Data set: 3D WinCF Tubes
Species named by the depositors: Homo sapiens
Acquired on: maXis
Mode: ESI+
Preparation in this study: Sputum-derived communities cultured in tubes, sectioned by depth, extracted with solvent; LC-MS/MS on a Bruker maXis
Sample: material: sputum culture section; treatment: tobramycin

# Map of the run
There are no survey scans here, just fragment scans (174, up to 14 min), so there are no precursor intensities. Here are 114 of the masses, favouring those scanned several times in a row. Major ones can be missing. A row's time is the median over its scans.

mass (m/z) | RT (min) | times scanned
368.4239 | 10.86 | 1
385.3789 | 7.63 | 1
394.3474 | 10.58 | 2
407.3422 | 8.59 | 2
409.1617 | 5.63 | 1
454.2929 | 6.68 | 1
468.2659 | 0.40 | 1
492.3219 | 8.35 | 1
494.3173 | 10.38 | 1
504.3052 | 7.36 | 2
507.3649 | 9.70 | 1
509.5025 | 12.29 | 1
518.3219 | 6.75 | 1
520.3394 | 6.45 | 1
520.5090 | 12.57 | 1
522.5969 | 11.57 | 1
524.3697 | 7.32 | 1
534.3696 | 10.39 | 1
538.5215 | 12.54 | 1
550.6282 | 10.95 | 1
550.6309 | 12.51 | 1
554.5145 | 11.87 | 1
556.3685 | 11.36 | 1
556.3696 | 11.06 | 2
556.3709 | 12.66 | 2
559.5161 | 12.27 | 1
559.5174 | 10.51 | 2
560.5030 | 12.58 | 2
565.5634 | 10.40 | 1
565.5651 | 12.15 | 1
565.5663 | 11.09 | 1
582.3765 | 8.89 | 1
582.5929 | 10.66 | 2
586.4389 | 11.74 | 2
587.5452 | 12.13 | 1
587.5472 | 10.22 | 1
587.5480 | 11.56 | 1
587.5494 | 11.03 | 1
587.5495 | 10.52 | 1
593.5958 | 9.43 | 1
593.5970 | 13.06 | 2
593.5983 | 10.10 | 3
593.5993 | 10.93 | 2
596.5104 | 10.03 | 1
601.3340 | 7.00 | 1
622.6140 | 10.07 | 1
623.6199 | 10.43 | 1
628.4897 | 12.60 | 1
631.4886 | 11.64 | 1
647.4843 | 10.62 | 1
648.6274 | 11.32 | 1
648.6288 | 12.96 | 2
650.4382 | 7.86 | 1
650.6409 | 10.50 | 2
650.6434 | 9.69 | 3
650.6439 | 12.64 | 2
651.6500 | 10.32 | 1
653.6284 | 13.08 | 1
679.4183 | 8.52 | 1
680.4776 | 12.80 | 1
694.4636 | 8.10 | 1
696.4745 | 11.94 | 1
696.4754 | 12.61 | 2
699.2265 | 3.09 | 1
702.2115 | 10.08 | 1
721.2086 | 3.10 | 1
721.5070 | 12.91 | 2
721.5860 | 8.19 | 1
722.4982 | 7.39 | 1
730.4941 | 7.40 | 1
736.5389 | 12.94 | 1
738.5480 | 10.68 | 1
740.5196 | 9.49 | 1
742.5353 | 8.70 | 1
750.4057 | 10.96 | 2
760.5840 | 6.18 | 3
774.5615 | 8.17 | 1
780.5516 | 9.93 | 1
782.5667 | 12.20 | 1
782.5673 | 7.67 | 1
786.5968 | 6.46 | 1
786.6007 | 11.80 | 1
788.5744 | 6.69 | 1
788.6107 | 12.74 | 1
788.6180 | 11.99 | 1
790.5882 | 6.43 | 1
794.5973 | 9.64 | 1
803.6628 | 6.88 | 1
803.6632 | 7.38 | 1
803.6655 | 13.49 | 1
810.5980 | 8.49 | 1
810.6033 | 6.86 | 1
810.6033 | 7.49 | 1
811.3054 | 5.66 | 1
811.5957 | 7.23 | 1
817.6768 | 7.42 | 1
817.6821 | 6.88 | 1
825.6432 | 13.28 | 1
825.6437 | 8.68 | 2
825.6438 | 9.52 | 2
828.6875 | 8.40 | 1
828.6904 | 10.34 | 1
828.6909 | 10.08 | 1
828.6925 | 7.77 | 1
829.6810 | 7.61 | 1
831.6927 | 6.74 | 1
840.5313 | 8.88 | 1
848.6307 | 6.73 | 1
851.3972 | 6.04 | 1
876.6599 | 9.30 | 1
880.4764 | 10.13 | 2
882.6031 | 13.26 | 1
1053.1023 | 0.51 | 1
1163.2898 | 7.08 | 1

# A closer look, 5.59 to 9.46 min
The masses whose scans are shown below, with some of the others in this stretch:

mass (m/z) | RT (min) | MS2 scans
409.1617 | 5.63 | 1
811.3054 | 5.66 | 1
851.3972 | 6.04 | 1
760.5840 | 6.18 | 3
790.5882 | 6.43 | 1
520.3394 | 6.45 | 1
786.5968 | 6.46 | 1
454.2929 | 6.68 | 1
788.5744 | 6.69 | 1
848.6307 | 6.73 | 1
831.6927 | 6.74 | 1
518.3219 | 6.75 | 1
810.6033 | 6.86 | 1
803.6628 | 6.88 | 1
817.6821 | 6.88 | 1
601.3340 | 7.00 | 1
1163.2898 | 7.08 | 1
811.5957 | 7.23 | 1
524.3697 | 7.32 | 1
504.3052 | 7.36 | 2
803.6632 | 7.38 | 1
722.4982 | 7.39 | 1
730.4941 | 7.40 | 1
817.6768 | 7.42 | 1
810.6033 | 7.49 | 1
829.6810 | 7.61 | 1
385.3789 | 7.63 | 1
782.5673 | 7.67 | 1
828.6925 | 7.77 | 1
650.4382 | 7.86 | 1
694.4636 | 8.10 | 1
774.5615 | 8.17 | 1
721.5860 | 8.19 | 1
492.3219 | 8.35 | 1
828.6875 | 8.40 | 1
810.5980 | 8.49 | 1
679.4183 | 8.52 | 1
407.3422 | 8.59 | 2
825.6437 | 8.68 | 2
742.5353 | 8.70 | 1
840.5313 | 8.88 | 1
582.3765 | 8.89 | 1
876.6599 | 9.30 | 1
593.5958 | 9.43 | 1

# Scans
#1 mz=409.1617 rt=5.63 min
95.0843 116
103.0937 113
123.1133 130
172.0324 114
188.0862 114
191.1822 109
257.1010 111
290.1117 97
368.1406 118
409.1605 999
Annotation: Ion formula probably C22H26NaO6+.

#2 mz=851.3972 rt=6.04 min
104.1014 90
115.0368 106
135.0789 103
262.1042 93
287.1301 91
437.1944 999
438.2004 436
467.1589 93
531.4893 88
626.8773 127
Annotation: Ion formula probably C48H60NaO12+. This scan alone may not settle the call. Confidence 0.77.
Assigned peaks: 115.0368 C3H8NaO3+

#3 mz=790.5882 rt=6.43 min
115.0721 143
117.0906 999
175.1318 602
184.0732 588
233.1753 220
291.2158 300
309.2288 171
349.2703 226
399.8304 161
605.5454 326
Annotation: Not annotated.

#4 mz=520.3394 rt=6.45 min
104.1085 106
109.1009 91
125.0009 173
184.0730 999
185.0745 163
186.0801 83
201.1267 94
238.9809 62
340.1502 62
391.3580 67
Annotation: A weak lead: LPC 18:2, C26H50NO7P, [M+H]+. Confidence 0.57.
Assigned peaks: 109.1009 C8H13+; 201.1267 C14H17O+; 340.1502 C13H27NO7P+ (C13H24 lost)

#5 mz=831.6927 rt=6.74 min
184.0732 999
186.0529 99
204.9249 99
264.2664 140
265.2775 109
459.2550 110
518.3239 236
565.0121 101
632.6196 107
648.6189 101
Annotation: A weak lead: SM 42:0;O4, C47H97N2O8P, [M+H-H2O]+. Confidence 0.64.
Assigned peaks: 264.2664 C18H34N+

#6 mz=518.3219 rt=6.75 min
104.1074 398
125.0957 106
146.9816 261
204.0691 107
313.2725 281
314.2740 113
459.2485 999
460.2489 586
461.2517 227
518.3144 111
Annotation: Likely the lipid LPC 16:0 (C24H50NO7P, [M+Na]+). Confidence 0.89.
Assigned peaks: 104.1074 C5H14NO+; 125.0957 C8H13O+; 146.9816 C2H5NaO4P+; 313.2725 C19H37O3+; 459.2485 C21H41NaO7P+ (C3H9N lost); 518.3144 precursor

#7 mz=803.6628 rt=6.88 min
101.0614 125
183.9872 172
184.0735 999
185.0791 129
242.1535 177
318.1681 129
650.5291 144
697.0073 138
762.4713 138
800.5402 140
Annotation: A weak lead: SM 40:1;O3, C45H91N2O7P, [M+H]+. Confidence 0.62.
Assigned peaks: 242.1535 C16H20NO+

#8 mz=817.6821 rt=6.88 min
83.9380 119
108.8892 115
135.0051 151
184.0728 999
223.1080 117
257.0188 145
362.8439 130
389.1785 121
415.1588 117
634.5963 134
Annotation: A weak lead: PC O-38:2, C46H90NO7P, [M+NH4]+. This scan alone may not settle the call. Confidence 0.69.

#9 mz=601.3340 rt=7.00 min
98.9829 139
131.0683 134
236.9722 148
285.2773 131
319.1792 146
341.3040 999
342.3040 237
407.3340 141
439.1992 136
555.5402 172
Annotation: A weak lead: LPI 18:0, C27H53O12P, [M+H]+. Confidence 0.57.
Assigned peaks: 98.9829 H4O4P+; 285.2773 C18H37O2+; 341.3040 C21H41O3+; 407.3340 C22H47O6+ (C5H7O6P lost)

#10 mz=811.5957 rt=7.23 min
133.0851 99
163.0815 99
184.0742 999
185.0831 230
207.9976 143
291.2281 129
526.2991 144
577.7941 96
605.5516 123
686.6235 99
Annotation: Ion formula probably C45H84N2O8P+.
Assigned peaks: 291.2281 C14H31N2O4+

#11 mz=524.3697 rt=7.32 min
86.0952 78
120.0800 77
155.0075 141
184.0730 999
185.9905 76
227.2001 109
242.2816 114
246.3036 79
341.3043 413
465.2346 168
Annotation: Ion formula probably C26H55NO7P+. Confidence 0.85. Class: Glycerophospholipids.
Assigned peaks: 86.0952 C5H12N+; 120.0800 C8H10N+; 227.2001 C14H27O2+; 242.2816 C16H36N+; 341.3043 C21H41O3+ (C5H14NO4P lost)

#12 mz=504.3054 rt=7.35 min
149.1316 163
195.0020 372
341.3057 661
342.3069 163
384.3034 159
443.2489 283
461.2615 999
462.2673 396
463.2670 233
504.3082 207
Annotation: Likely the lipid LPE 18:0 (C23H48NO7P, [M+Na]+). Confidence 0.74.
Assigned peaks: 149.1316 C11H17+; 195.0020 C3H9NaO6P+; 341.3057 C21H41O3+ (C2H7NNaO4P lost); 443.2489 C21H41NaO6P+ (C2H7NO lost); 461.2615 C21H43NaO7P+ (C2H5N lost); 504.3082 precursor

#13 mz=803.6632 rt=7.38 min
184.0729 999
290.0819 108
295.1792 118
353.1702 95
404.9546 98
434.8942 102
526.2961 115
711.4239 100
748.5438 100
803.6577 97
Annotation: Ion formula probably C45H92N2O7P+. Confidence 0.78.

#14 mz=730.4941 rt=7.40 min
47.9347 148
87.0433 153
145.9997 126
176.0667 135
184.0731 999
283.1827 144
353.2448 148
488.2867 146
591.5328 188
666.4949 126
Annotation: Low-mass fragments fit 87.0433 C4H7O2+.

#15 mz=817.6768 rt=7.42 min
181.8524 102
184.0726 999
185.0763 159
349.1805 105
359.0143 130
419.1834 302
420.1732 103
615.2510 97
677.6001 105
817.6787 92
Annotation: A weak lead: PC O-38:2, C46H90NO7P, [M+NH4]+.

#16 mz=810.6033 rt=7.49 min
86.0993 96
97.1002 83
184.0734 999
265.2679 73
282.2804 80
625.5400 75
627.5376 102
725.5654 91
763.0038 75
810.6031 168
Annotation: Likely the lipid PC 38:4 (C46H84NO8P, [M+H]+). Confidence 0.85.
Assigned peaks: 97.1002 C7H13+; 282.2804 C18H36NO+; 627.5376 C41H71O4+ (C5H14NO4P lost); 810.6031 precursor

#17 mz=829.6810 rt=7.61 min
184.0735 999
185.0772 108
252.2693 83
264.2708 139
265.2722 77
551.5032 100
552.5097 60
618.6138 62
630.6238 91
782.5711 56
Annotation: Ion formula probably C47H94N2O7P+. Confidence 0.74.
Assigned peaks: 252.2693 C17H34N+; 618.6138 C41H80NO2+

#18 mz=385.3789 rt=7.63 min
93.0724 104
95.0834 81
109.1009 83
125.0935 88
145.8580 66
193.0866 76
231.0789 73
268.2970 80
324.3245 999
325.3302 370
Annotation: Ion formula probably C23H49N2O2+. Confidence 0.54.
Ranked candidates for C23H48N2O2 [M+H]+: N,N-dimethyl-3-(octadecanoylamino)propan-1-amine oxide, CCCCCCCCCCCCCCCCCC(=O)NCCC[N+](C)(C)[O-] (13%); something else (87%)
Assigned peaks: 109.1009 C8H13+; 268.2970 C18H38N+ (C5H11NO2 lost); 324.3245 C21H42NO+ (C2H7NO lost)

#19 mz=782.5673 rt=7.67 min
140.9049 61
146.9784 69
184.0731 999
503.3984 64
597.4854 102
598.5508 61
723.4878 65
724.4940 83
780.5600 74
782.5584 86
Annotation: Likely the lipid PC 36:4 (C44H80NO8P, [M+H]+). Confidence 0.74.
Assigned peaks: 723.4878 C41H72O8P+ (C3H9N lost); 724.4940 C40H71NO8P+ (C4H10 lost); 782.5584 precursor

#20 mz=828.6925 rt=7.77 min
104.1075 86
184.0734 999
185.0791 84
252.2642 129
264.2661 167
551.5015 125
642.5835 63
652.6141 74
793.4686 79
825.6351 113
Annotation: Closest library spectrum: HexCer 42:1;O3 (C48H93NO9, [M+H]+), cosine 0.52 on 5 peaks; too weak to name it. Low-mass fragments fit 104.1075 C5H14NO+.

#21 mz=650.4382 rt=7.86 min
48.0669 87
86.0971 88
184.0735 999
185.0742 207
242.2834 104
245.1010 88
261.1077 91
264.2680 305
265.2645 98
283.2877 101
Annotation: Likely the lipid PC 25:1;O (C33H64NO9P, [M+H]+). Confidence 0.74.
Assigned peaks: 86.0971 C5H12N+; 242.2834 C16H36N+; 245.1010 C11H17O6+; 261.1077 C8H22O7P+; 264.2680 C18H34N+

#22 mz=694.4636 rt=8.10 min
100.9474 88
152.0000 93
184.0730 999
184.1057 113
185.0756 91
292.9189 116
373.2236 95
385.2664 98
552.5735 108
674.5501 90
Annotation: Ion formula probably C35H69NO10P+. Confidence 0.57.

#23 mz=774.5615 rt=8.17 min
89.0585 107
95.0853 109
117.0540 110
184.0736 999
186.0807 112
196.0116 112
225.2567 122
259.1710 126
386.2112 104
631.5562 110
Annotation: A weak lead: PC 34:2;O, C42H80NO9P, [M+H]+. Confidence 0.57.
Assigned peaks: 95.0853 C7H11+; 117.0540 C5H9O3+; 225.2567 C16H33+

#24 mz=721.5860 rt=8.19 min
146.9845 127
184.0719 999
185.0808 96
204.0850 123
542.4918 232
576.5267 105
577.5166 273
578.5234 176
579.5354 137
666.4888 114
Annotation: A weak lead: PC O-31:1, C39H78NO7P, [M+NH4]+. Confidence 0.57.
Assigned peaks: 146.9845 C4H4O4P+; 185.0808 C9H13O4+; 542.4918 C36H64NO2+; 578.5234 C33H73NO4P+ (C6H9NO3 lost)

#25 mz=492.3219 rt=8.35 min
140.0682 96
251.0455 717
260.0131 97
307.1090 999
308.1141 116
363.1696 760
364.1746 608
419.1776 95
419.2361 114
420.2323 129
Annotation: Ion formula probably C28H47NO4P+. Another ion of the same compound would help confirm this. Confidence 0.58.
Assigned peaks: 251.0455 C12H12O4P+; 307.1090 C16H20O4P+ (C12H27N lost); 363.1696 C20H28O4P+ (C8H19N lost); 419.2361 C24H36O4P+ (C4H11N lost)

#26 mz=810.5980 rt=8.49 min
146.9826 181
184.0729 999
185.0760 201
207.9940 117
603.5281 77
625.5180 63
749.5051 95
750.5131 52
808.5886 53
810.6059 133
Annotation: C46H85NO8P+; most likely C46H84NO8P as [M+H]+. No structure assigned. Confidence 0.96. Class: Glycerophospholipids.
Assigned peaks: 146.9826 C4H4O4P+; 810.6059 precursor

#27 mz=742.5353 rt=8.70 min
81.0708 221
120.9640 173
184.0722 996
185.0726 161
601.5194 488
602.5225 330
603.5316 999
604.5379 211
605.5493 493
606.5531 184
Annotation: Ion formula probably C41H77NO8P+. Confidence 0.81. Class: Glycerophospholipids.
Assigned peaks: 81.0708 C6H9+; 601.5194 C39H69O4+ (C2H8NO4P lost); 602.5225 C35H73NO4P+ (C6H4O4 lost); 603.5316 C39H71O4+ (C2H6NO4P lost); 605.5493 C39H73O4+ (C2H4NO4P lost)

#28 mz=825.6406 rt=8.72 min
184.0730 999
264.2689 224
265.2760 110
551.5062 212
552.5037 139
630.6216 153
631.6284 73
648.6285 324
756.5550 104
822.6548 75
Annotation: Ion formula probably C47H90N2O7P+. This scan alone may not settle the call. Confidence 0.68.
Assigned peaks: 264.2689 C18H34N+; 648.6285 C42H82NO3+ (C5H8NO4P lost)

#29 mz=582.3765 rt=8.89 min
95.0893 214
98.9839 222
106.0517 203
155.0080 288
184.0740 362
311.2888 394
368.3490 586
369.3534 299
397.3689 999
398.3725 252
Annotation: A weak lead: PS O-22:0, C28H56NO9P, [M+H]+. Confidence 0.57.
Assigned peaks: 98.9839 H4O4P+; 368.3490 C23H46NO2+; 369.3534 C27H45+; 397.3689 C25H49O3+ (C3H8NO6P lost)

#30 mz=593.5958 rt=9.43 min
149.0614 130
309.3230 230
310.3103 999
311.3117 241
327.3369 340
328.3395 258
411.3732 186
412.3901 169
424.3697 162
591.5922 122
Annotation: C38H77N2O2+; most likely C38H76N2O2 as [M+H]+. No structure assigned.

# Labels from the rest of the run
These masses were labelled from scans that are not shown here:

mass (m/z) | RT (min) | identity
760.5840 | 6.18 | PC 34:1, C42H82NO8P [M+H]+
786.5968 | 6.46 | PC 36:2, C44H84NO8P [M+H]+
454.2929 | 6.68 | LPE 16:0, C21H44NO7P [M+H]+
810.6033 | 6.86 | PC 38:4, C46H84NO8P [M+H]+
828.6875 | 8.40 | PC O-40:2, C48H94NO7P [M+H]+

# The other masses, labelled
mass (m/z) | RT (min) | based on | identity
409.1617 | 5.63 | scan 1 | tentatively C22H26NaO6+
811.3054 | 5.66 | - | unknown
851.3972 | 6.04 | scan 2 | tentatively C48H60NaO12+
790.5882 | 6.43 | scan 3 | unknown
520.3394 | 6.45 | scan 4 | tentatively LPC 18:2, C26H50NO7P [M+H]+
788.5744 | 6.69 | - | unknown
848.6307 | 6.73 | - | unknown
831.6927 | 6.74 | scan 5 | tentatively SM 42:0;O4, C47H97N2O8P [M+H-H2O]+
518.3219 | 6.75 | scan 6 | likely LPC 16:0, C24H50NO7P [M+Na]+
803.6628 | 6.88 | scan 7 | tentatively SM 40:1;O3, C45H91N2O7P [M+H]+
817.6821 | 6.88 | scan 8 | tentatively PC O-38:2, C46H90NO7P [M+NH4]+
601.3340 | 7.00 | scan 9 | tentatively LPI 18:0, C27H53O12P [M+H]+
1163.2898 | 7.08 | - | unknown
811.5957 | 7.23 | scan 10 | tentatively C45H84N2O8P+
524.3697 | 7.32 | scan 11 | tentatively C26H55NO7P+
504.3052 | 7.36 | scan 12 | likely LPE 18:0, C23H48NO7P [M+Na]+
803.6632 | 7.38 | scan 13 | tentatively C45H92N2O7P+
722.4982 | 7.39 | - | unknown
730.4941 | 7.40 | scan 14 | unknown
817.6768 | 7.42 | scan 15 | tentatively PC O-38:2, C46H90NO7P [M+NH4]+
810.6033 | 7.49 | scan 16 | likely PC 38:4, C46H84NO8P [M+H]+
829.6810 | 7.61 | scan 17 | tentatively C47H94N2O7P+
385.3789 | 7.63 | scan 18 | tentatively C23H49N2O2+
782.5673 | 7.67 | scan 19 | likely PC 36:4, C44H80NO8P [M+H]+
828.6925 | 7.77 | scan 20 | unknown
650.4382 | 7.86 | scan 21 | likely PC 25:1;O, C33H64NO9P [M+H]+
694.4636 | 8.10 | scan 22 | tentatively C35H69NO10P+
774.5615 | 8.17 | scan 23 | tentatively PC 34:2;O, C42H80NO9P [M+H]+
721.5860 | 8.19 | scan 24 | tentatively PC O-31:1, C39H78NO7P [M+NH4]+
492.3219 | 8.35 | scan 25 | tentatively C28H47NO4P+
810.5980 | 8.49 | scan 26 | probably C46H84NO8P [M+H]+
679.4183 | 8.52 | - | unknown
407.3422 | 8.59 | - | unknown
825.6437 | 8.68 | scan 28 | tentatively C47H90N2O7P+
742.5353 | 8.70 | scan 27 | tentatively C41H77NO8P+
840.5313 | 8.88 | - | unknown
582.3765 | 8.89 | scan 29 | tentatively PS O-22:0, C28H56NO9P [M+H]+
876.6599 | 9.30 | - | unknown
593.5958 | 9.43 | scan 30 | probably C38H76N2O2 [M+H]+